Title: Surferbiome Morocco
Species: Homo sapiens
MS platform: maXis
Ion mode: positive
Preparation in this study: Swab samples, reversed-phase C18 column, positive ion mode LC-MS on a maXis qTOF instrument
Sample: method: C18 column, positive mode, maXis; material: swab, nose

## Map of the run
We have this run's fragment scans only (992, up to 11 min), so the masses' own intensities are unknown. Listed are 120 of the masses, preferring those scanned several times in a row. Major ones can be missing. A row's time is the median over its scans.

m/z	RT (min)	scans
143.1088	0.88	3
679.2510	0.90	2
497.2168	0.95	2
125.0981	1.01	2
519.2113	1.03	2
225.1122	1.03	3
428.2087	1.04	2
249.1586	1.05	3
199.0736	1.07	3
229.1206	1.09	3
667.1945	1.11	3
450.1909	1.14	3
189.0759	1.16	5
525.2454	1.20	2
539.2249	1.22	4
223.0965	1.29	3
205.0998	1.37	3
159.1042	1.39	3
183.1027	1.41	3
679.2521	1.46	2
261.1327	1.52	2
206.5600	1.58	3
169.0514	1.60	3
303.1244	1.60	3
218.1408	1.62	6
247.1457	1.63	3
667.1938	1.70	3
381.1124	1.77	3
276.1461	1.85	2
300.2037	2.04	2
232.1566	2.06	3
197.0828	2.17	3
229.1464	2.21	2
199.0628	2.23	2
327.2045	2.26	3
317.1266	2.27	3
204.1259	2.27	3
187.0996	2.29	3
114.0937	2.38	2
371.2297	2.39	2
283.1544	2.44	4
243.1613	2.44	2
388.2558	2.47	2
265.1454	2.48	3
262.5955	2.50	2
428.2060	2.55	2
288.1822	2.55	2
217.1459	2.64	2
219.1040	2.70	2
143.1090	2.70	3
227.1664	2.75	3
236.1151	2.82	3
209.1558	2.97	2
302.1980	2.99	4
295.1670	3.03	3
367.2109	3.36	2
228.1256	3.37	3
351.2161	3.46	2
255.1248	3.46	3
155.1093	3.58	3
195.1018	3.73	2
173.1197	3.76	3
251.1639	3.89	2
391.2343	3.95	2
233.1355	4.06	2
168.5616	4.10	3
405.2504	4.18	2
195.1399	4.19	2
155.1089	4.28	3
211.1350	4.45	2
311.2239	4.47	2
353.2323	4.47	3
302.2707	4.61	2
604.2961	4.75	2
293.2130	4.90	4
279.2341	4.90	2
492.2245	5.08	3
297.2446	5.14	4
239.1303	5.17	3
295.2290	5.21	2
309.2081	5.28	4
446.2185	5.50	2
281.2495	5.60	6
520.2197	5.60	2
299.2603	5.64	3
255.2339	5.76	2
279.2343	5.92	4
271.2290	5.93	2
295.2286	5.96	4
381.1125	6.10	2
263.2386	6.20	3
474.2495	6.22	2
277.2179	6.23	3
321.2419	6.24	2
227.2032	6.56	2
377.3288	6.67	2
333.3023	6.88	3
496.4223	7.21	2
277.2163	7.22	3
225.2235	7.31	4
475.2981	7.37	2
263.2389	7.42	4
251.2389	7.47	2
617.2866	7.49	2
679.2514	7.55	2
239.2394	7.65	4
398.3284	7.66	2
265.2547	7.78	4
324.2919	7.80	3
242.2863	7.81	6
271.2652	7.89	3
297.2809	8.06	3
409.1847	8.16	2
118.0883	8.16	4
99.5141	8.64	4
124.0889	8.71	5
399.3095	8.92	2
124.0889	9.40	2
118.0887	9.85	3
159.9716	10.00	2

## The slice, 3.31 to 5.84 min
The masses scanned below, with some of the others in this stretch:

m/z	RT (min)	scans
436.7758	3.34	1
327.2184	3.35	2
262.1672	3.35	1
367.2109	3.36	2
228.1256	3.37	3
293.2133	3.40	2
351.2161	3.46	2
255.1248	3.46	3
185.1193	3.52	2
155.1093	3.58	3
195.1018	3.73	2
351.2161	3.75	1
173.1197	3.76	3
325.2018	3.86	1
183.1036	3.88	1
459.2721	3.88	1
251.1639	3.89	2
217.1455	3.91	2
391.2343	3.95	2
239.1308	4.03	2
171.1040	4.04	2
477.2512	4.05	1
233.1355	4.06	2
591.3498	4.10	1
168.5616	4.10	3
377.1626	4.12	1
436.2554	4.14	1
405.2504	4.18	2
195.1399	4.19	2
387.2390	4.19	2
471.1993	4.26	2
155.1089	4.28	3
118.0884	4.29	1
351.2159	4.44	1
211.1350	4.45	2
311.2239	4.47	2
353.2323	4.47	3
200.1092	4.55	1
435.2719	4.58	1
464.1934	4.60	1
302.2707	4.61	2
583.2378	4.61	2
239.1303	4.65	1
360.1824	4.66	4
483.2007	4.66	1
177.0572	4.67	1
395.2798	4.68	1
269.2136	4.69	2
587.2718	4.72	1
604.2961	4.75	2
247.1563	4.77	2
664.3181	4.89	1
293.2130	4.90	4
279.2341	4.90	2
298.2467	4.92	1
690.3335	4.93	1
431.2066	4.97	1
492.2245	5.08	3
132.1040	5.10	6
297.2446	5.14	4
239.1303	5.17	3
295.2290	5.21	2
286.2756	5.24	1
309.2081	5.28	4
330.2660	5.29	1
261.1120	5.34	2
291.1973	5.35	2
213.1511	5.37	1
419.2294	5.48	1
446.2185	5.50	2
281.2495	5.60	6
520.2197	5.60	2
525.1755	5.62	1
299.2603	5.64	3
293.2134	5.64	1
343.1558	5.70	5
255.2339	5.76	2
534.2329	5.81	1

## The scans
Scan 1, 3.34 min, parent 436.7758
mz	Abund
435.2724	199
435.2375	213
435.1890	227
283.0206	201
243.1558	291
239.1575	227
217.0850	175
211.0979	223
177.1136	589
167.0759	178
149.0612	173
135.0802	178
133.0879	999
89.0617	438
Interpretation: Fragments with one fitting formula: 89.0617 C4H9O2+. No confident formula. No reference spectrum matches.

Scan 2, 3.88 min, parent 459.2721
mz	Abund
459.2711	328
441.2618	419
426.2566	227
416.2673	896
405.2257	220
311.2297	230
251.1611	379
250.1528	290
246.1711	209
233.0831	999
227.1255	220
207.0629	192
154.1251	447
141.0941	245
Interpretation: Neutral losses: H2O to 441.2618, HNCO to 416.2673. No confident formula. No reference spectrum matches.

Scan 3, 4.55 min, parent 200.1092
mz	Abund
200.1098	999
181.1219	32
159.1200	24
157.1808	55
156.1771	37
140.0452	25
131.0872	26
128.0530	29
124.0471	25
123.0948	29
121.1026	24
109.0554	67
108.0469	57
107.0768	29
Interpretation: Best ion formula, uncertain: C13H14NO+. This scan alone may not settle the call.

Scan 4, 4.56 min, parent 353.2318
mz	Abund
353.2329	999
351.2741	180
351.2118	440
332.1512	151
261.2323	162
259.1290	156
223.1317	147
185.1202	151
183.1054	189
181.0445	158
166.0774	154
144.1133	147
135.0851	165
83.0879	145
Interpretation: Best ion formula, uncertain: C20H33O5+. The call may need more than this one scan. Much of the strong signal is not assigned to this ion.

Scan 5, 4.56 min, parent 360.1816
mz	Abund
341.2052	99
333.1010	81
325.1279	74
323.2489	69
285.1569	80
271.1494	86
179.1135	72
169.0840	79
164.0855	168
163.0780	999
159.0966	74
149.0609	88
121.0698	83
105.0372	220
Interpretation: Best ion formula, uncertain: C20H26NO5+. This scan alone may not settle the call.
Peak assignments:
149.0609: C9H9O2+
163.0780: C10H11O2+

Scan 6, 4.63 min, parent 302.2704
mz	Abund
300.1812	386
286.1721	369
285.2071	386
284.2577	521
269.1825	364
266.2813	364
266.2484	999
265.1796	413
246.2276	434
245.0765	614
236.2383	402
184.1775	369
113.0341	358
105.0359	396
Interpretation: Best ion formula, uncertain: C17H36NO3+. Much of the strong signal is not assigned to this ion.

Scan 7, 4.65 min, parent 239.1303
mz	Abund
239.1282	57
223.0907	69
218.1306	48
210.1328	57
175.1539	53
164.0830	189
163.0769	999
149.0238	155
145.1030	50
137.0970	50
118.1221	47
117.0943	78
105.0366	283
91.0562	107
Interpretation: Ion C13H19O4+, likely [M+H]+ of C13H18O4; structure open.
Peak assignments:
91.0562: C7H7+
137.0970: C9H13O+
145.1030: C11H13+ loss of C2H6O4
163.0769: C10H11O2+ loss of C3H8O2
239.1282: C13H19O4+ (precursor)
Structure candidates for C13H18O4 [M+H]+, most likely first:
1-(2-hydroxypropoxy)propan-2-yl benzoate, CC(O)COCC(C)OC(=O)c1ccccc1, p=0.10
1-(1-hydroxypropan-2-yloxy)propan-2-yl benzoate, CC(CO)OCC(C)OC(=O)c1ccccc1, p=0.06
other, p=0.84

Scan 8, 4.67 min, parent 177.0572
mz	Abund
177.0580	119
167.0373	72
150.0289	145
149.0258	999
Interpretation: Tentatively Monoethyl phthalate, CCOC(=O)c1ccccc1C(=O)O (C10H10O4, [M+H-H2O]+). This scan alone may not settle the call.
Peak assignments:
149.0258: C8H5O3+ loss of C2H4
177.0580: C10H9O3+ (precursor)
Structure candidates for C10H10O4 [M+H-H2O]+, most likely first:
Monoethyl phthalate, CCOC(=O)c1ccccc1C(=O)O, p=0.70
other, p=0.30

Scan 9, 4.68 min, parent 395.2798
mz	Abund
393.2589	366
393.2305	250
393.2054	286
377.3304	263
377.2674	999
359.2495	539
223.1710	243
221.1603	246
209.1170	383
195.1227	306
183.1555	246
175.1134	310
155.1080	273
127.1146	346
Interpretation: Best ion formula, uncertain: C23H39O5+. This scan alone may not settle the call. Much of the strong signal is not assigned to this ion.

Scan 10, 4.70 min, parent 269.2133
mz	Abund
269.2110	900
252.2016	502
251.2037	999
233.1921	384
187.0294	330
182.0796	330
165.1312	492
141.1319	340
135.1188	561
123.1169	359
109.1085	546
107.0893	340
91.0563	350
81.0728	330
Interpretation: The ion is C16H29O3+. Much of the strong signal is not assigned to this ion.

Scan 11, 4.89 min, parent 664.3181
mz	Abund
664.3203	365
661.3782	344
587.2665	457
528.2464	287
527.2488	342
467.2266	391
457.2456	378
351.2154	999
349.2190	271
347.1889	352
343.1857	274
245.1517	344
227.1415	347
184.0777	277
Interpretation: No confident formula. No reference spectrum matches.

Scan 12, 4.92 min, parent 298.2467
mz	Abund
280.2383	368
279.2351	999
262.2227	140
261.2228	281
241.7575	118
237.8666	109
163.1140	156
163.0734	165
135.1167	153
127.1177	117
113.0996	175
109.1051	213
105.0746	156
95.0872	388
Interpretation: The ion is C18H33O3+. What was isolated is the M+1 isotope of that ion.

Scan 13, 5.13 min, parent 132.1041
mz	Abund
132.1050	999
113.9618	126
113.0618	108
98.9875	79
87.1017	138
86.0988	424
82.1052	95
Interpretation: Neutral losses: CH2O2 to 86.0988. Fragments with one fitting formula: 86.0988 C5H12N+. No confident formula. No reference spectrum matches.

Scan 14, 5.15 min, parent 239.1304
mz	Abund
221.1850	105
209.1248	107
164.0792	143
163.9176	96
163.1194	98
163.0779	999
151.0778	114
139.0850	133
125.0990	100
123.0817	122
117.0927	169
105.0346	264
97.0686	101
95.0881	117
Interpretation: Best ion formula, uncertain: C13H19O4+.
Peak assignments:
105.0346: C7H5O+
117.0927: C6H13O2+
123.0817: C8H11O+
151.0778: C9H11O2+ loss of C4H8O2
163.0779: C10H11O2+ loss of C3H8O2
Structure candidates for C13H18O4 [M+H]+, most likely first:
1-(2-hydroxypropoxy)propan-2-yl benzoate, CC(O)COCC(C)OC(=O)c1ccccc1, p=0.29
1-(1-hydroxypropan-2-yloxy)propan-2-yl benzoate, CC(CO)OCC(C)OC(=O)c1ccccc1, p=0.03
other, p=0.68

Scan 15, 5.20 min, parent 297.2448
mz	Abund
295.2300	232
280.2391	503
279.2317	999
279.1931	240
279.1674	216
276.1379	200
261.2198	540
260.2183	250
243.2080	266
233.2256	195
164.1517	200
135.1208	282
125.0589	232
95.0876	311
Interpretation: Best ion formula, uncertain: C18H33O3+.

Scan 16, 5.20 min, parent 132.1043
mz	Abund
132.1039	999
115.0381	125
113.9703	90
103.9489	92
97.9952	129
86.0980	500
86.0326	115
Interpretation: The ion is C6H14NO2+. This scan alone may not settle the call.

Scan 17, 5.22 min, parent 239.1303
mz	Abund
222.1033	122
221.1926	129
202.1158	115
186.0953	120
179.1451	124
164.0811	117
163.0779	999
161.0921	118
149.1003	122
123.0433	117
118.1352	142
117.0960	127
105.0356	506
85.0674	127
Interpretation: The ion is C13H19O4+. This scan alone may not settle the call.

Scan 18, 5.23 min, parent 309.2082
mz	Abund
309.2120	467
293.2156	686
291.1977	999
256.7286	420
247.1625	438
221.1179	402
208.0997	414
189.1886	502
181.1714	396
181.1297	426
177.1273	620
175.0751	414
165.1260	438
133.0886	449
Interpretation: Best ion formula, uncertain: C18H29O4+. Much of the strong signal is not assigned to this ion.

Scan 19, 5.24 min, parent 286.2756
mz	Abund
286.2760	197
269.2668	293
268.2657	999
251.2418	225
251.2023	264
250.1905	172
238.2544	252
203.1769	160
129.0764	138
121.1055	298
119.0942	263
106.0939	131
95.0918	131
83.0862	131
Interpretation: Best ion formula, uncertain: C17H36NO2+. Much of the strong signal is not assigned to this ion.

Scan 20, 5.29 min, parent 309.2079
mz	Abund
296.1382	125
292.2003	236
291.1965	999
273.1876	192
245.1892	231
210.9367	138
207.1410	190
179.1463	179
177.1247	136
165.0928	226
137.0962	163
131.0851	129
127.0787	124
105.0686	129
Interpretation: Best ion formula, uncertain: C18H29O4+.
Peak assignments:
131.0851: C10H11+
137.0962: C9H13O+
165.0928: C10H13O2+
179.1463: C12H19O+
207.1410: C13H19O2+
273.1876: C18H25O2+ loss of 2 H2O
291.1965: C18H27O3+ loss of H2O
Structure candidates for C18H28O4 [M+H]+, most likely first:
C=CCC1OC2OC3(C)CCC4C(C)CCC(C1C)C24OO3, p=0.14
other, p=0.86

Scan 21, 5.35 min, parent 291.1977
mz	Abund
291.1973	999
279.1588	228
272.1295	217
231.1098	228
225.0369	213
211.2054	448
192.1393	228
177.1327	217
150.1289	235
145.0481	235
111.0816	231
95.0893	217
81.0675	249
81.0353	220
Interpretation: Best ion formula, uncertain: C18H27O3+. Much of the strong signal is not assigned to this ion.

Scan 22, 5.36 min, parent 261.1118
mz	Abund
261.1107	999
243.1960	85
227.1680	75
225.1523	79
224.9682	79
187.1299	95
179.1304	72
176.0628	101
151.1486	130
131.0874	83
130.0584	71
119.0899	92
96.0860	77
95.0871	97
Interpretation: Best ion formula, uncertain: C13H18NaO4+. Another ion of the same compound would help confirm this.

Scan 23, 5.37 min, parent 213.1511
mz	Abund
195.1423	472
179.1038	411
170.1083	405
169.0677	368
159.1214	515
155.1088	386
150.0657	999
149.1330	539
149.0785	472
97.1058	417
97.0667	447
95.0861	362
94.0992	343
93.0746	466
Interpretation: Best ion formula, uncertain: C12H21O3+. Much of the strong signal is not assigned to this ion.

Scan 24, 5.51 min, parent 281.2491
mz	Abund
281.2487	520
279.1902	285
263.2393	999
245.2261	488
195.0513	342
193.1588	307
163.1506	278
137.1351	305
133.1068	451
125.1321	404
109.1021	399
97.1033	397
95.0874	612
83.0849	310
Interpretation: Likely the lipid FA 18:2 (C18H32O2, [M+H]+).
Peak assignments:
83.0849: C6H11+
95.0874: C7H11+
97.1033: C7H13+
109.1021: C8H13+
125.1321: C9H17+
137.1351: C10H17+
163.1506: C12H19+
193.1588: C13H21O+ loss of C5H12O
245.2261: C18H29+ loss of 2 H2O
263.2393: C18H31O+ loss of H2O
281.2487: C18H33O2+ (precursor)

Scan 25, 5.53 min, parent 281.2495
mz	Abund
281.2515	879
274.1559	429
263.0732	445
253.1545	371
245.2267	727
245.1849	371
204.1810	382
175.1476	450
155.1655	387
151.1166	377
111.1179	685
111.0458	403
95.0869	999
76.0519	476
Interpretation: Best ion formula, uncertain: C18H33O2+. Much of the strong signal is not assigned to this ion.

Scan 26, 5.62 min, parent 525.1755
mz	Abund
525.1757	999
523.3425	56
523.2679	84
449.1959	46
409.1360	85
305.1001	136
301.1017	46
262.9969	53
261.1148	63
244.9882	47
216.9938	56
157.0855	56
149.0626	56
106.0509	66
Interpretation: Ion C26H30NaO10+, likely [M+Na]+ of C26H30O10; structure open. Likely class: Benzene and substituted derivatives. Another ion of the same compound would help confirm this.
Peak assignments:
149.0626: C9H9O2+
157.0855: C6H14NaO3+
409.1360: C23H21O7+
525.1757: C26H30NaO10+ (precursor)

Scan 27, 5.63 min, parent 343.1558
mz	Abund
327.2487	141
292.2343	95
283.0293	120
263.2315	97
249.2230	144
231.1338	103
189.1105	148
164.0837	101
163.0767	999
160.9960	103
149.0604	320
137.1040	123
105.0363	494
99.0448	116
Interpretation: Likely Di(propylene glycol) dibenzoate, CC(COCC(C)OC(=O)c1ccccc1)OC(=O)c1ccccc1 or a close isomer (C20H22O5, [M+H]+). Likely class: Benzene and substituted derivatives.
Peak assignments:
99.0448: C5H7O2+
149.0604: C9H9O2+
163.0767: C10H11O2+
Structure candidates for C20H22O5 [M+H]+, most likely first:
Di(propylene glycol) dibenzoate, CC(COCC(C)OC(=O)c1ccccc1)OC(=O)c1ccccc1, p=0.43
3-(3-benzoyloxypropoxy)propyl benzoate, O=C(OCCCOCCCOC(=O)c1ccccc1)c1ccccc1, p=0.07
2-(2-benzoyloxypropoxy)propyl benzoate, CC(COC(=O)c1ccccc1)OCC(C)OC(=O)c1ccccc1, p=0.06
other, p=0.44

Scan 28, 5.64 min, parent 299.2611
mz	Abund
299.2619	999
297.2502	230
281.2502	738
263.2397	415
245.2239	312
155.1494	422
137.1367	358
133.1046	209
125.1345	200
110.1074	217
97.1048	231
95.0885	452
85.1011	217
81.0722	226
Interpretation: The ion is C18H35O3+. Much of the strong signal is not assigned to this ion.

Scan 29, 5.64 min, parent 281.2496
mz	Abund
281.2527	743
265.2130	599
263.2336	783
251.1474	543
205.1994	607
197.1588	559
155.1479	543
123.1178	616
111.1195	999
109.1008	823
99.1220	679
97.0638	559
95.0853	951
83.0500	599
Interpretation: Best ion formula, uncertain: C18H33O2+. Much of the strong signal is not assigned to this ion.

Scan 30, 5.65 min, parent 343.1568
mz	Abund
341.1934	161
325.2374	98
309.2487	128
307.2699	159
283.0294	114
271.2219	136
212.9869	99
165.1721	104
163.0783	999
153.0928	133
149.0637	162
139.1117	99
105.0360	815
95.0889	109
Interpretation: Tentatively Di(propylene glycol) dibenzoate, CC(COCC(C)OC(=O)c1ccccc1)OC(=O)c1ccccc1 or a related isomer (C20H22O5, [M+H]+).
Peak assignments:
105.0360: C7H5O+
139.1117: C9H15O+
153.0928: C9H13O2+
163.0783: C10H11O2+
Structure candidates for C20H22O5 [M+H]+, most likely first:
Di(propylene glycol) dibenzoate, CC(COCC(C)OC(=O)c1ccccc1)OC(=O)c1ccccc1, p=0.34
2-(2-benzoyloxypropoxy)propyl benzoate, CC(COC(=O)c1ccccc1)OCC(C)OC(=O)c1ccccc1, p=0.20
3-(3-benzoyloxypropoxy)propyl benzoate, O=C(OCCCOCCCOC(=O)c1ccccc1)c1ccccc1, p=0.11
3-(2-benzoyloxypropoxy)propyl benzoate, CC(COCCCOC(=O)c1ccccc1)OC(=O)c1ccccc1, p=0.03
other, p=0.32

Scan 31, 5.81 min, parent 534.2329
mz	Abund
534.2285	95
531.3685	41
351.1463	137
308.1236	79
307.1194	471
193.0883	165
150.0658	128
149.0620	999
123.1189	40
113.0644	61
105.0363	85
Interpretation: Ion C27H36NO10+, likely [M+NH4]+ of C27H32O10; structure open. Likely class: Benzene and substituted derivatives.
Peak assignments:
123.1189: C9H15+
149.0620: C9H9O2+
193.0883: C11H13O3+
307.1194: C16H19O6+
351.1463: C18H23O7+
Structure candidates for C27H32O10 [M+NH4]+, most likely first:
O=C(CCCC(=O)OCCOCCOC(=O)c1ccccc1)OCCOCCOC(=O)c1ccccc1 (in silico), p=0.20
other, p=0.80

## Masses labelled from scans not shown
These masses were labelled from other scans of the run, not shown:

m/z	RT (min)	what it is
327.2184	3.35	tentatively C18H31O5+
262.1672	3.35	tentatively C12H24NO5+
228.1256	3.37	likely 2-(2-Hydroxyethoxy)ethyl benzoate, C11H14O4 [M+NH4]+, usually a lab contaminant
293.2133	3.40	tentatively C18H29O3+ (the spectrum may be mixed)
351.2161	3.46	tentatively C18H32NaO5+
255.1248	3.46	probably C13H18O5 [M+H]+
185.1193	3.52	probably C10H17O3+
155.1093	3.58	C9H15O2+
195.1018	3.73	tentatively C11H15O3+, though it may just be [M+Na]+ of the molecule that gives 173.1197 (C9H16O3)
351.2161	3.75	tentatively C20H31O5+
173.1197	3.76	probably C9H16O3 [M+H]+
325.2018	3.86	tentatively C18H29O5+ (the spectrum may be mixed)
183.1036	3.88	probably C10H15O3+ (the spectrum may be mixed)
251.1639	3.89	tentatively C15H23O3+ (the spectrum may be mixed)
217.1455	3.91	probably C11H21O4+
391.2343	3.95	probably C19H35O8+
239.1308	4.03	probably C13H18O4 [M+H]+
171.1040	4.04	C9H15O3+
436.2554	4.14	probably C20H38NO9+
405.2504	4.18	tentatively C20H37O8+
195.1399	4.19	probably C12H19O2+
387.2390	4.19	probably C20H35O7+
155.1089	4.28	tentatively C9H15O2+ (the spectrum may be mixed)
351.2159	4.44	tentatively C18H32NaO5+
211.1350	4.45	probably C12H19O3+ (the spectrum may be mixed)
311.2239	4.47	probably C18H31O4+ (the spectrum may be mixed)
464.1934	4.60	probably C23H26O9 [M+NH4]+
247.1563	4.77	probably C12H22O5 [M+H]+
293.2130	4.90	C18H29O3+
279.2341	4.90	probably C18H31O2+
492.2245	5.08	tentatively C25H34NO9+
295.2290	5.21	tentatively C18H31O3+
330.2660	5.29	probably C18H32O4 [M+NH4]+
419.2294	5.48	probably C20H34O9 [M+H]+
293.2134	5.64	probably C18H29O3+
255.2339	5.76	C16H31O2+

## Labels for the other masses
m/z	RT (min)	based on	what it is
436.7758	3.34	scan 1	not assigned
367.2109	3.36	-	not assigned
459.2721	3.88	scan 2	not assigned
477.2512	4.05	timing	probably [2M+H]+ of the molecule that gives 239.1308 (C13H18O4)
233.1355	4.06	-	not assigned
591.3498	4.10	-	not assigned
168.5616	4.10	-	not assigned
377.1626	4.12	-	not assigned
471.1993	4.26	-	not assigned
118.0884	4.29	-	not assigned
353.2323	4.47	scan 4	tentatively C20H33O5+ (the spectrum may be mixed)
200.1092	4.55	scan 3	tentatively C13H14NO+
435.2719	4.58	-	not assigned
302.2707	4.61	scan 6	tentatively C17H36NO3+ (the spectrum may be mixed)
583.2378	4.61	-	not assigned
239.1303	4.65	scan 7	probably C13H18O4 [M+H]+
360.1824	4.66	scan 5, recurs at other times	tentatively C20H26NO5+ (perhaps background, or a peak's tail)
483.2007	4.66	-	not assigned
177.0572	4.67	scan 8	tentatively Monoethyl phthalate, C10H10O4 [M+H-H2O]+, usually a lab contaminant
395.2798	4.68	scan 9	tentatively C23H39O5+ (the spectrum may be mixed)
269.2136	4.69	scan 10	probably C16H29O3+ (the spectrum may be mixed)
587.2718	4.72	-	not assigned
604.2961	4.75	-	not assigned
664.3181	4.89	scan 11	not assigned
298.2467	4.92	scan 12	perhaps an isotope peak of C18H33O3+
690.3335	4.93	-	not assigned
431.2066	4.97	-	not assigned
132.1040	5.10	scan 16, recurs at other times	probably C6H14NO2+ (perhaps background, or a peak's tail)
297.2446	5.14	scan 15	tentatively C18H33O3+
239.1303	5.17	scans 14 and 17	tentatively C13H19O4+
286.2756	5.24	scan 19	tentatively C17H36NO2+ (the spectrum may be mixed)
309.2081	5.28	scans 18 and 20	tentatively C18H29O4+ (the spectrum may be mixed)
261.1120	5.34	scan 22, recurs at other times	tentatively C13H18NaO4+ (perhaps background, or a peak's tail)
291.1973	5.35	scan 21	tentatively C18H27O3+ (the spectrum may be mixed)
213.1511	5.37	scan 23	tentatively C12H21O3+ (the spectrum may be mixed)
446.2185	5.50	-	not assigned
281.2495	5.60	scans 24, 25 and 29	likely FA 18:2, C18H32O2 [M+H]+
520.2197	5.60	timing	probably [M+NH4]+ of the molecule that gives 525.1755 (C26H30O10)
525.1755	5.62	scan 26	probably C26H30O10 [M+Na]+
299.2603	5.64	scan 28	probably C18H35O3+ (the spectrum may be mixed)
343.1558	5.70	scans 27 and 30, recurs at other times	likely Di(propylene glycol) dibenzoate or an isomer, C20H22O5 [M+H]+, usually a lab contaminant (perhaps background, or a peak's tail)
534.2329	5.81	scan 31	probably C27H32O10 [M+NH4]+

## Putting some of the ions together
- At 4.03 min, 2 masses probably come from one molecule, C13H18O4: 239.1308 [M+H]+ and 477.2512 [2M+H]+.
- At 5.62 min, 2 masses probably come from one molecule, C26H30O10: 525.1755 [M+Na]+ and 520.2197 [M+NH4]+.